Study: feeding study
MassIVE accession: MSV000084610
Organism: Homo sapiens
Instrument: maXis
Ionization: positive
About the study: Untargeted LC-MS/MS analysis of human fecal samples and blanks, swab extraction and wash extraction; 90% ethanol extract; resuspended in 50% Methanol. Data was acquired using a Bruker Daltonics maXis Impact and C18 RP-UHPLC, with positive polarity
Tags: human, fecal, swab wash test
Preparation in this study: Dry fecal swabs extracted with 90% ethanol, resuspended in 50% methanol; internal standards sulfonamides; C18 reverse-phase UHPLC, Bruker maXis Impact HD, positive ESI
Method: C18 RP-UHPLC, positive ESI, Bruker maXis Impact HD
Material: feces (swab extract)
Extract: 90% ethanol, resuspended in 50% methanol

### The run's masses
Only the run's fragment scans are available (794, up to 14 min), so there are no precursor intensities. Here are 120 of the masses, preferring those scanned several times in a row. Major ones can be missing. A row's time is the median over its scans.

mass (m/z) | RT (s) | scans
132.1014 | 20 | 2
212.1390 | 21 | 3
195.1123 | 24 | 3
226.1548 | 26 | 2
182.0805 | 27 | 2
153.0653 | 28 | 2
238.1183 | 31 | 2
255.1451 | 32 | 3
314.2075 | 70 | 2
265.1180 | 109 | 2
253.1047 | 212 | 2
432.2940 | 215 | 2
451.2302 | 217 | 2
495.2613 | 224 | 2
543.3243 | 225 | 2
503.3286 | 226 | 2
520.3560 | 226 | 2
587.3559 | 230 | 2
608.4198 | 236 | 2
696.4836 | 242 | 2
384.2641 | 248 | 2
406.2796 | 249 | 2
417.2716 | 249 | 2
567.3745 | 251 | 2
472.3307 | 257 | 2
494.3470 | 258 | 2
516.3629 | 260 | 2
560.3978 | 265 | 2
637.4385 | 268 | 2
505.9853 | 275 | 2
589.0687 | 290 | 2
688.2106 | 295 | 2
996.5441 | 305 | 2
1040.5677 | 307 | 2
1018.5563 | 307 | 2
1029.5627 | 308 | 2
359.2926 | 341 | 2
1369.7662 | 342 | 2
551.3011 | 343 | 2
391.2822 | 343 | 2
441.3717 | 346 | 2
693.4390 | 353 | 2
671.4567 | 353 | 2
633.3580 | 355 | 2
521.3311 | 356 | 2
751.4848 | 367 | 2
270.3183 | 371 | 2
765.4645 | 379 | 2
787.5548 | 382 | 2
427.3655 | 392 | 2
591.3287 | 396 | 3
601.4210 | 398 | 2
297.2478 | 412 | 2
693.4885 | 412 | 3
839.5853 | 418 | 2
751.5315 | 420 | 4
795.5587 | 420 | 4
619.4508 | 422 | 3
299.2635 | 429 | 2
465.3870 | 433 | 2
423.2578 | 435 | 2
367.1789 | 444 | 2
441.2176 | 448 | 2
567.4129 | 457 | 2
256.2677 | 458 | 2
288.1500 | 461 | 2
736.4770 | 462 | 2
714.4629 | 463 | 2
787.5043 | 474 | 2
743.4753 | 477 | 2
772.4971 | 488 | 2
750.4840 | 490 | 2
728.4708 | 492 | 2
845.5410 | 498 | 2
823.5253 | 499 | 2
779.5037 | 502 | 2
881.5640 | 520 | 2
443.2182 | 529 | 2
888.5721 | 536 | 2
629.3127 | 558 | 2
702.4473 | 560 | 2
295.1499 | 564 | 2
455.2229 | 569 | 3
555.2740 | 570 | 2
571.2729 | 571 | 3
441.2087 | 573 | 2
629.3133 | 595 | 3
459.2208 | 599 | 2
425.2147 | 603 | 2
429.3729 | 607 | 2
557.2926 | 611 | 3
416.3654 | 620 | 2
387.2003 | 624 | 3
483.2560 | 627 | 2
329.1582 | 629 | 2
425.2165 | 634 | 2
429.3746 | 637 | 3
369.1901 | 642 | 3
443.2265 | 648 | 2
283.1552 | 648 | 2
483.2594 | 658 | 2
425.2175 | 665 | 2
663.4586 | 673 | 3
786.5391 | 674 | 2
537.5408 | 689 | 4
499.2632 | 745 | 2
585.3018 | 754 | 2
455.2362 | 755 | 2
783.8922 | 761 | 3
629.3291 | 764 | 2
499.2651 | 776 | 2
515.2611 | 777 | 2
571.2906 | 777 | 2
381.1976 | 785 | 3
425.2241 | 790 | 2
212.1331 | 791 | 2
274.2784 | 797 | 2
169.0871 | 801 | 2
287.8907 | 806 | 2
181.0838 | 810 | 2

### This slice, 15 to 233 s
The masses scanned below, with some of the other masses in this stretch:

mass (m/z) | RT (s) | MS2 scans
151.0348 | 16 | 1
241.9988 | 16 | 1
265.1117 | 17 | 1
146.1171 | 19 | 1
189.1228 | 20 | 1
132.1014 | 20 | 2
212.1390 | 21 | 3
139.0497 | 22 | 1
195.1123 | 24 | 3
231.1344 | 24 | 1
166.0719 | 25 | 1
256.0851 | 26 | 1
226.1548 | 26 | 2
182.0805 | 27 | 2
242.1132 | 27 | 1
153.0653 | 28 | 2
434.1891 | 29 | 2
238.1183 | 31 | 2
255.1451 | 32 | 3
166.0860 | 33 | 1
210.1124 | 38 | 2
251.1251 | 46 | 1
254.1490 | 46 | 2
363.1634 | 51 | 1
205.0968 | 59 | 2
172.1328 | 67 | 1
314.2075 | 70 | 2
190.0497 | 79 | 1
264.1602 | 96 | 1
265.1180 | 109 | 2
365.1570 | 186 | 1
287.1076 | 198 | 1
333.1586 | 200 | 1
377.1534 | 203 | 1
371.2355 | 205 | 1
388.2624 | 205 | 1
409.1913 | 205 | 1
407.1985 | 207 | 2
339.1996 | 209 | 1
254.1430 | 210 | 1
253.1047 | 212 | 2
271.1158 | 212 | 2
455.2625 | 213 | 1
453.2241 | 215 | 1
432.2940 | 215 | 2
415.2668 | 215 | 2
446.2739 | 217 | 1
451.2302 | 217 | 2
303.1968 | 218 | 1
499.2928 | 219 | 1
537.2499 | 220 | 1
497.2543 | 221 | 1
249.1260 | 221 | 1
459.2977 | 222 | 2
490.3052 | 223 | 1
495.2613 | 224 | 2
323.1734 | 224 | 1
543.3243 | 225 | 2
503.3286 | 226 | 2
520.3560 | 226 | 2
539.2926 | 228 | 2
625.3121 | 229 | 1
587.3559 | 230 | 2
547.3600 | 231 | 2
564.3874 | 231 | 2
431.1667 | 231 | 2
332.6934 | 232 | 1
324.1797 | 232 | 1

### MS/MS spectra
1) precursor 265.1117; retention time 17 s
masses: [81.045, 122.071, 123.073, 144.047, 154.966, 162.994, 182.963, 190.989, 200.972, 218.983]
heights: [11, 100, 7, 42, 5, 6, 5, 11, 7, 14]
Composition C12H17N4OS+; not identified further.
Assigned peaks:
- 144.047 C6H10NOS+
- 122.071 C6H8N3+
- 81.045 C4H5N2+

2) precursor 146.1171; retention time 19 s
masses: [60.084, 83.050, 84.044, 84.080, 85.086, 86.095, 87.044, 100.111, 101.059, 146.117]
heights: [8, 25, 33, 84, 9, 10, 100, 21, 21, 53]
Composition C7H16NO2+; not identified further.
Assigned peaks:
- 146.117 precursor
- 101.059 C5H9O2+ loss of C2H7N
- 100.111 C6H14N+ loss of CH2O2
- 87.044 C4H7O2+ loss of C3H9N
- 86.095 C5H12N+ loss of C2H4O2
- 84.080 C5H10N+ loss of C2H6O2
- 84.044 C4H6NO+
- 83.050 C5H7O+

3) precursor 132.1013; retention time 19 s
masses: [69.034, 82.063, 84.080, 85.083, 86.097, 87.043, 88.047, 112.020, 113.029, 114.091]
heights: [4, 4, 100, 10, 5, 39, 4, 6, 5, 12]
C6H14NO2+; most likely C6H13NO2 as [M+H]+. No structure assigned.
Assigned peaks:
- 114.091 C6H12NO+ loss of H2O
- 87.043 C4H7O2+ loss of C2H7N
- 86.097 C5H12N+ loss of CH2O2
- 84.080 C5H10N+ loss of CH4O2
Possible structures for C6H13NO2 [M+H]+ (probability):
- 4-(dimethylamino)butanoic acid, CN(C)CCCC(=O)O: 38%
- something else: 62%

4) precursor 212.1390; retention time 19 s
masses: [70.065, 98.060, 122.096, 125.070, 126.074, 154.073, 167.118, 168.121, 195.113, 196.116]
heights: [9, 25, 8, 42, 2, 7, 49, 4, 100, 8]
Composition C10H18N3O2+; not identified further.
Assigned peaks:
- 195.113 C10H15N2O2+ loss of NH3
- 167.118 C9H15N2O+ loss of CH3NO
- 125.070 C6H9N2O+ loss of C4H9NO
- 122.096 C8H12N+ loss of C2H6N2O2
- 98.060 C5H8NO+
- 70.065 C4H8N+
Possible structures (probability):
- NCCCC1NC(=O)C2CCCN2C1=O as [M+H]+: 21%
- 3,6-bis(prop-2-enyl)piperazine-2,5-dione, C=CCC1NC(=O)C(CC=C)NC1=O as [M+NH4]+: 6%
- C=CCC1NC(=O)C2CCCN2C1=O as [M+NH4]+: 5%
- O=C1C2CCCN2C(=O)C2CCCN12 as [M+NH4]+: 3%
- something else: 65%

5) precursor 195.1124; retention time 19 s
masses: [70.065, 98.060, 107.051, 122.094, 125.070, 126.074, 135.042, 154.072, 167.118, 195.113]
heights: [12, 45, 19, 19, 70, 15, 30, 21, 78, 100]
Composition C10H15N2O2+; not identified further. Likely class: Carboxylic acids and derivatives.
Assigned peaks:
- 195.113 precursor
- 167.118 C9H15N2O+ loss of CO
- 135.042 C8H7O2+ loss of C2H8N2
- 125.070 C6H9N2O+ loss of C4H6O
- 98.060 C5H8NO+ loss of C5H7NO
- 70.065 C4H8N+

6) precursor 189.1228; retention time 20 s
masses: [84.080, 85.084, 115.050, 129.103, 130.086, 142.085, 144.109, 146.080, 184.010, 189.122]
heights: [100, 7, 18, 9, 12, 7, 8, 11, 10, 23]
C8H17N2O3+; most likely C8H16N2O3 as [M+H]+. No structure assigned. Likely class: Carboxylic acids and derivatives.
Assigned peaks:
- 189.122 precursor
- 146.080 C6H12NO3+ loss of C2H5N
- 142.085 C7H12NO2+ loss of CH5NO
- 130.086 C6H12NO2+ loss of C2H5NO
- 129.103 C6H13N2O+ loss of C2H4O2
- 115.050 C4H7N2O2+ loss of C4H10O
- 84.080 C5H10N+
Possible structures for C8H16N2O3 [M+H]+ (probability):
- N-alpha-acetyllysine, CC(=O)NC(CCCCN)C(=O)O: 42%
- something else: 58%

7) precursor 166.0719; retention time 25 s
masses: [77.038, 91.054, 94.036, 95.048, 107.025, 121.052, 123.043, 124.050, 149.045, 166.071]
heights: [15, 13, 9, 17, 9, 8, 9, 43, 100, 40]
C6H8N5O+; most likely C6H7N5O as [M+H]+. No structure assigned.
Assigned peaks:
- 166.071 precursor
- 149.045 C6H5N4O+ loss of NH3
- 124.050 C5H6N3O+ loss of CH2N2
- 121.052 C5H5N4+ loss of CH3NO
- 107.025 C5H3N2O+ loss of CH5N3
Possible structures for C6H7N5O [M+H]+ (probability):
- 7-MeG, Cn1cnc2nc(N)nc(O)c21: 34%
- 1-Methylguanine, Cn1c(N)nc2nc[nH]c2c1=O: 5%
- something else: 61%

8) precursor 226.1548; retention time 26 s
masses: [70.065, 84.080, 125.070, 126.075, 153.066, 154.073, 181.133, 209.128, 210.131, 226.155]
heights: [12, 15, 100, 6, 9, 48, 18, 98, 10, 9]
C11H20N3O2+; most likely C11H19N3O2 as [M+H]+. No structure assigned.
Assigned peaks:
- 226.155 precursor
- 209.128 C11H17N2O2+ loss of NH3
- 181.133 C10H17N2O+ loss of CH3NO
- 153.066 C7H9N2O2+ loss of C4H11N
- 125.070 C6H9N2O+
- 84.080 C5H10N+
- 70.065 C4H8N+

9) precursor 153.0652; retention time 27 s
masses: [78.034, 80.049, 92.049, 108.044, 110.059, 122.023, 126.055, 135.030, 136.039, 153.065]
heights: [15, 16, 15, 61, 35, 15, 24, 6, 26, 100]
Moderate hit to N1-Methyl-2-pyridone-5-carboxamide, Cn1cc(C(=N)O)ccc1=O; C7H8N2O2 as [M+H]+. The formula is firmer than the structure.
Assigned peaks:
- 136.039 C7H6NO2+ loss of NH3
- 122.023 C6H4NO2+ loss of CH5N
- 110.059 C6H8NO+ loss of HNCO
- 108.044 C6H6NO+ loss of CH3NO
- 92.049 C6H6N+ loss of CH3NO2
- 80.049 C5H6N+ loss of C2H3NO2
- 78.034 C5H4N+ loss of C2H5NO2

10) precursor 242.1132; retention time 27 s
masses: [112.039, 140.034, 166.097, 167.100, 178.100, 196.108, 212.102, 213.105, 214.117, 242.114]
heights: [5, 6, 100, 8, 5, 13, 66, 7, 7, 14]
C10H16N3O4+; most likely C10H15N3O4 as [M+H]+. No structure assigned.
Assigned peaks:
- 242.114 precursor
- 214.117 C9H16N3O3+ loss of CO
- 212.102 C9H14N3O3+ loss of CH2O
- 196.108 C9H14N3O2+ loss of CH2O2
- 166.097 C8H12N3O+ loss of C2H4O3
- 140.034 C6H6NO3+
- 112.039 C5H6NO2+

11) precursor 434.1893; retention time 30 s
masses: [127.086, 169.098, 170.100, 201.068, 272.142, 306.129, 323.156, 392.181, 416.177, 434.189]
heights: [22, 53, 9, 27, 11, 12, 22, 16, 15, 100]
C17H32N5O4S2+; most likely C17H31N5O4S2 as [M+H]+. No structure assigned.
Assigned peaks:
- 434.189 precursor
- 416.177 C17H30N5O3S2+ loss of H2O
- 392.181 C15H30N5O3S2+ loss of C2H2O
- 306.129 C12H24N3O2S2+
- 272.142 C12H22N3O2S+
- 169.098 C8H13N2O2+
- 127.086 C6H11N2O+

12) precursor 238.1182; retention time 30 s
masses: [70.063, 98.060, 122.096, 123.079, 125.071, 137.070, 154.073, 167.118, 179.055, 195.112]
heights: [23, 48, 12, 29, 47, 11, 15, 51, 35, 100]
Ion formula probably C11H16N3O3+.
Assigned peaks:
- 195.112 C10H15N2O2+ loss of HNCO
- 167.118 C9H15N2O+ loss of C2HNO2
- 137.070 C7H9N2O+
- 125.071 C6H9N2O+
- 122.096 C8H12N+
- 98.060 C5H8NO+

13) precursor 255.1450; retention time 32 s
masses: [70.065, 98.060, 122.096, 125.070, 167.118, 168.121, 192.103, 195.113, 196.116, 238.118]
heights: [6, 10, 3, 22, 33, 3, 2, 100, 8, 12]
Composition C11H19N4O3+; not identified further.
Assigned peaks:
- 238.118 C11H16N3O3+ loss of NH3
- 195.113 C10H15N2O2+ loss of CH4N2O
- 167.118 C9H15N2O+ loss of C2H4N2O2
- 125.070 C6H9N2O+
- 98.060 C5H8NO+
- 70.065 C4H8N+
Possible structures for C11H18N4O3 [M+H]+ (probability):
- NC(O)=NCCCC1NC(=O)C2CCCN2C1=O (in silico): 12%
- something else: 88%

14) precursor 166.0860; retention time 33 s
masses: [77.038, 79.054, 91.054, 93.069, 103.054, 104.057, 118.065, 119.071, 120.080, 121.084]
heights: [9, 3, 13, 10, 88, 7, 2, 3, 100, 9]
Phenylalanine, C9H11NO2, [M+H]+, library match (level 2). SMILES NC(Cc1ccccc1)C(=O)O.
Assigned peaks:
- 120.080 C8H10N+ phenylalanine immonium
- 103.054 C8H7+ loss of CH5NO2
- 93.069 C7H9+ (*Cc1ccccc1)
- 91.054 C7H7+ benzyl/tropylium
- 79.054 C6H7+ (*c1ccccc1)

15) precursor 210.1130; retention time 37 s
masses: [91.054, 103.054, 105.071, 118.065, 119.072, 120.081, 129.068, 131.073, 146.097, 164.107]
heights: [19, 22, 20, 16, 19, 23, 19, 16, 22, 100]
[M+H]+ of C11H15NO3, probably 2-(2-hydroxyethylamino)-3-phenylpropanoic acid, O=C(O)C(Cc1ccccc1)NCCO.
Assigned peaks:
- 164.107 C10H14NO+ loss of CH2O2
- 146.097 C10H12N+ loss of CH2O2 + H2O
- 129.068 C10H9+
- 120.081 C8H10N+ phenylalanine immonium
- 118.065 C8H8N+ loss of C3H8O3
- 105.071 C8H9+
- 103.054 C8H7+
- 91.054 C7H7+ benzyl/tropylium
Possible structures for C11H15NO3 [M+H]+ (probability):
- 2-(2-hydroxyethylamino)-3-phenylpropanoic acid, O=C(O)C(Cc1ccccc1)NCCO: 82%
- something else: 18%

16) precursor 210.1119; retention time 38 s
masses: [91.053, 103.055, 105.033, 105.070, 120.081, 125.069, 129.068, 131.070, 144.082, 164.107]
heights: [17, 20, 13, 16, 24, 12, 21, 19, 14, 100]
[M+H]+ of C11H15NO3; best candidate, uncertain: 2-(2-hydroxyethylamino)-3-phenylpropanoic acid, O=C(O)C(Cc1ccccc1)NCCO.
Assigned peaks:
- 164.107 C10H14NO+ loss of CH2O2
- 131.070 C6H11O3+ loss of C5H5N
- 129.068 C10H9+
- 120.081 C8H10N+ loss of C3H6O3
- 105.070 C8H9+
- 105.033 C7H5O+
- 103.055 C8H7+
- 91.053 C7H7+
Possible structures for C11H15NO3 [M+H]+ (probability):
- 2-(2-hydroxyethylamino)-3-phenylpropanoic acid, O=C(O)C(Cc1ccccc1)NCCO: 70%
- something else: 30%

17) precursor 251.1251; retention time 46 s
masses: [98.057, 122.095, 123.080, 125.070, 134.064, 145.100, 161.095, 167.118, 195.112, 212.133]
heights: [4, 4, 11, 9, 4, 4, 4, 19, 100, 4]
Unknown.

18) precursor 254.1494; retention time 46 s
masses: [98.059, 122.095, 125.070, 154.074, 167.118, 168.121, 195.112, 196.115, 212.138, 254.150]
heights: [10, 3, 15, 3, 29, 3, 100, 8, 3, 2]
C12H20N3O3+; most likely C12H19N3O3 as [M+H]+. No structure assigned.
Assigned peaks:
- 254.150 precursor
- 195.112 C10H15N2O2+ loss of C2H5NO
- 167.118 C9H15N2O+ loss of C3H5NO2
- 125.070 C6H9N2O+
- 98.059 C5H8NO+
Possible structures for C12H19N3O3 [M+H]+ (probability):
- CC(=O)NCCCC1NC(=O)C2CCCN2C1=O (in silico): 22%
- something else: 78%

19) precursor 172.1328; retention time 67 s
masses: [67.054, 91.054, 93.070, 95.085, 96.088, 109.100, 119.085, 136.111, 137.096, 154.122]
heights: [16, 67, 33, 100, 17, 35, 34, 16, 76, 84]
[M+H]+, C9H17NO2, NCC1(CC(=O)O)CCCCC1, gabapentin [level 2].
Assigned peaks:
- 154.122 C9H16NO+ loss of H2O
- 137.096 C9H13O+ loss of H2O + NH3
- 136.111 C9H14N+ loss of 2 H2O
- 119.085 C9H11+ loss of 2 H2O + NH3
- 109.100 C8H13+ loss of CH5NO2
- 95.085 C7H11+ loss of C2H7NO2
- 93.070 C7H9+
- 91.054 C7H7+
- 67.054 C5H7+

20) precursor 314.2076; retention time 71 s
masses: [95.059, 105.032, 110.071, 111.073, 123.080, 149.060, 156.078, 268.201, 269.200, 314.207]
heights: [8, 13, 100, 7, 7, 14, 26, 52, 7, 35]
Composition C15H28N3O4+; not identified further.
Assigned peaks:
- 314.207 precursor
- 268.201 C14H26N3O2+ loss of CH2O2
- 149.060 C9H9O2+
- 110.071 C5H8N3+
- 105.032 C7H5O+
- 95.059 C5H7N2+

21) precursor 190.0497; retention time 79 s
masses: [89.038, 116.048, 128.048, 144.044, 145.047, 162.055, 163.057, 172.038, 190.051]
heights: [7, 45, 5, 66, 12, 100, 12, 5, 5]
Level 2: Kynurenic acid | C10H7NO3 | [M+H]+ | O=C(O)c1cc(=O)c2ccccc2[nH]1.
Assigned peaks:
- 190.051 precursor
- 172.038 C10H6NO2+ loss of H2O
- 162.055 C9H8NO2+ loss of CO
- 144.044 C9H6NO+ loss of CH2O2
- 116.048 C8H6N+ loss of C2H2O3
- 89.038 C7H5+

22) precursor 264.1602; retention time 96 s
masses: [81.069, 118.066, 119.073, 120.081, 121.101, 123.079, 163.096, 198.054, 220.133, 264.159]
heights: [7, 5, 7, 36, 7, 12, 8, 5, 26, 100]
C15H22NO3+; most likely C15H21NO3 as [M+H]+. No structure assigned.
Assigned peaks:
- 264.159 precursor
- 220.133 C13H18NO2+ loss of C2H4O
- 121.101 C9H13+
- 120.081 C8H10N+
- 118.066 C8H8N+
- 81.069 C6H9+

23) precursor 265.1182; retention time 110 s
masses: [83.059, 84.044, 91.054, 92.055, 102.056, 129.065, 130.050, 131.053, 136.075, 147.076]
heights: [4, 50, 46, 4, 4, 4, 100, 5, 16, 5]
Phenylacetylglutamine, C13H16N2O4, [M+H]+, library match (level 2). SMILES N=C(O)CCC(N=C(O)Cc1ccccc1)C(=O)O.
Assigned peaks:
- 147.076 C5H11N2O3+
- 136.075 C8H10NO+ (*N=C(O)Cc1ccccc1)
- 130.050 C5H8NO3+ (*C(CCC(=N)O)C(=O)O)
- 129.065 C5H9N2O2+
- 102.056 C4H8NO2+
- 91.054 C7H7+ benzyl/tropylium
- 84.044 C4H6NO+
- 83.059 C4H7N2+

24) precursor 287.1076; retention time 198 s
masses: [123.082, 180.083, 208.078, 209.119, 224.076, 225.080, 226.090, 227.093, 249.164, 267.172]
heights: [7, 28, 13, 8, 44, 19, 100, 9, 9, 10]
No annotation.

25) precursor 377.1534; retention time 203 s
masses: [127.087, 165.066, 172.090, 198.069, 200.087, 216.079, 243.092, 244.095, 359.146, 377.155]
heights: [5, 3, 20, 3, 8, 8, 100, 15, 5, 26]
Ranked ion formulas (unconfirmed): C19H25N2O4S+, score 0.65. If right, neutral C19H24N2O4S, [M+H]+. Under C19H25N2O4S+: fragments: 216.079 C16H10N+, 127.087 C6H11N2O+.

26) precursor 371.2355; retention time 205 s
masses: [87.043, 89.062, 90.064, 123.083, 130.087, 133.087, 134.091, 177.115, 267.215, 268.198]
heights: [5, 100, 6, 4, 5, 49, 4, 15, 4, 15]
Fragments with one fitting formula: 130.087 C6H12NO2+, 87.043 C4H7O2+.

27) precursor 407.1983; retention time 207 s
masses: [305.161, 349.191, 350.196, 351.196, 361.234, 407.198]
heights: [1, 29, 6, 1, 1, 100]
Ranked ion formulas (unconfirmed): C24H27N2O4+, score 0.11.

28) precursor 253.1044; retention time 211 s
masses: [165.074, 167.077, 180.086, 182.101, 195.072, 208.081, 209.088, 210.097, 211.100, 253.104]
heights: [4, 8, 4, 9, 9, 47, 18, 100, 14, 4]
Neutral losses: HNCO to 210.097, CH3NO to 208.081.

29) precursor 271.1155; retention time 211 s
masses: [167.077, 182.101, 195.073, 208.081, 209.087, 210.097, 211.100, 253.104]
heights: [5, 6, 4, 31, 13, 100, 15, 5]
No confident match or formula.

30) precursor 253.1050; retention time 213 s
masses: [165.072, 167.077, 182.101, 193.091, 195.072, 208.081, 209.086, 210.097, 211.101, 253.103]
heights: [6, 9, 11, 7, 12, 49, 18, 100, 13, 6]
Neutral losses: HNCO to 210.097, CH3NO to 208.081.

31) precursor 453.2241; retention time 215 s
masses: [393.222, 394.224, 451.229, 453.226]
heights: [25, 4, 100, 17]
Ion formula probably C19H37N2O8S+. A better scan would help confirm this. Much of the strong signal is not assigned to this ion.

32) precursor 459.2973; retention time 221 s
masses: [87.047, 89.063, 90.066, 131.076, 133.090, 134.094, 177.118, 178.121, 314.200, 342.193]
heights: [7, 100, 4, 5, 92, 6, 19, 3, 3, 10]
Ion formula probably C25H39N4O4+. This ion alone may not settle the call. Much of the strong signal is not assigned to this ion.

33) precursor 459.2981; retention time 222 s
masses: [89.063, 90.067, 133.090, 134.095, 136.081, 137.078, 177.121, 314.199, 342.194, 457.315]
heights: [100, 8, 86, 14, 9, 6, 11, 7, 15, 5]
Ion formula probably C25H39N4O4+. This ion alone may not settle the call. Much of the strong signal is not assigned to this ion.

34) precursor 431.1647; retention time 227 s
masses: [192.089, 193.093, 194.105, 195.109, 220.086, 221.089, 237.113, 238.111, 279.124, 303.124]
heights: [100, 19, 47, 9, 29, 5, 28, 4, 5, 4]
Ranked ion formulas (unconfirmed): C22H27N2O5S+, score 0.15.

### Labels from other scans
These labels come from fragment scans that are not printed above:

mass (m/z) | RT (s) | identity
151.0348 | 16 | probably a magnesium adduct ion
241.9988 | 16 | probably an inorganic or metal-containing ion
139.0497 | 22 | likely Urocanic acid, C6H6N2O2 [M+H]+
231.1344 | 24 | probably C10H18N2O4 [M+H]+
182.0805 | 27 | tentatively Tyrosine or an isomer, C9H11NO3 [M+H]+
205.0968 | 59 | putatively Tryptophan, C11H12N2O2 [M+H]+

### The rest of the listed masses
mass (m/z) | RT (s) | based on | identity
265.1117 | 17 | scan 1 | C12H17N4OS+
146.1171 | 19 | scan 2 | C7H16NO2+
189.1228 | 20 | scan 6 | probably C8H16N2O3 [M+H]+
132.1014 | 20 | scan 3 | probably C6H13NO2 [M+H]+
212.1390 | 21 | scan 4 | C10H18N3O2+
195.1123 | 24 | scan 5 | C10H15N2O2+
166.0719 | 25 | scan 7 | probably C6H7N5O [M+H]+
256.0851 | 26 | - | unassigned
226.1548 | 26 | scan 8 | probably C11H19N3O2 [M+H]+
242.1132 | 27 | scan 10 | probably C10H15N3O4 [M+H]+
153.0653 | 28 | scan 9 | tentatively N1-Methyl-2-pyridone-5-carboxamide or an isomer, C7H8N2O2 [M+H]+
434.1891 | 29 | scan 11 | probably C17H31N5O4S2 [M+H]+
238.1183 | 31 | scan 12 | tentatively C11H16N3O3+
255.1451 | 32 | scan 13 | C11H19N4O3+
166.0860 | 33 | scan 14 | putatively Phenylalanine, C9H11NO2 [M+H]+
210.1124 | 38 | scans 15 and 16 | likely 2-(2-hydroxyethylamino)-3-phenylpropanoic acid, C11H15NO3 [M+H]+
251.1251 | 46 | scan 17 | unassigned
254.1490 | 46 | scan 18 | probably C12H19N3O3 [M+H]+
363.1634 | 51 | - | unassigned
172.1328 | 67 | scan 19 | putatively gabapentin, C9H17NO2 [M+H]+
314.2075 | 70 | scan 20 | C15H28N3O4+
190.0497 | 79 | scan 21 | putatively Kynurenic acid, C10H7NO3 [M+H]+
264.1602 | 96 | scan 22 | probably C15H21NO3 [M+H]+
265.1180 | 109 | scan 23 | putatively Phenylacetylglutamine, C13H16N2O4 [M+H]+
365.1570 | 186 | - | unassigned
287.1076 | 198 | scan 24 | unassigned
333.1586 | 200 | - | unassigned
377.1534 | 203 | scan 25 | unassigned
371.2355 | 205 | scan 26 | unassigned
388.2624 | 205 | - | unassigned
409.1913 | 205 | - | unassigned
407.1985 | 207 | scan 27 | unassigned
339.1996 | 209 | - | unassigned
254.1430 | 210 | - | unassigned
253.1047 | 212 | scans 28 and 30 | unassigned
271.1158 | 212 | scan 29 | unassigned
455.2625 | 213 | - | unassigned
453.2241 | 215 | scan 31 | tentatively C19H37N2O8S+ (the spectrum may be mixed)
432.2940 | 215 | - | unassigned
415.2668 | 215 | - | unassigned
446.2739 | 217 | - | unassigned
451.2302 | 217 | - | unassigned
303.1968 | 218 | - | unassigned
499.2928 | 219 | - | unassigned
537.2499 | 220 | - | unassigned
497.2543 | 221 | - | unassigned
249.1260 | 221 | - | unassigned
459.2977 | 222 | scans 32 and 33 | tentatively C25H39N4O4+ (the spectrum may be mixed)
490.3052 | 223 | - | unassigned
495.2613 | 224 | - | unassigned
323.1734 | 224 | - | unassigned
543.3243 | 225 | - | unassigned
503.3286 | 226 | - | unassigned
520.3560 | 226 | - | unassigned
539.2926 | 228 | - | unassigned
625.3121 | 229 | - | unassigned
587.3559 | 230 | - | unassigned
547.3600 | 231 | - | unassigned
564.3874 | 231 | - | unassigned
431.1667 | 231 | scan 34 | unassigned
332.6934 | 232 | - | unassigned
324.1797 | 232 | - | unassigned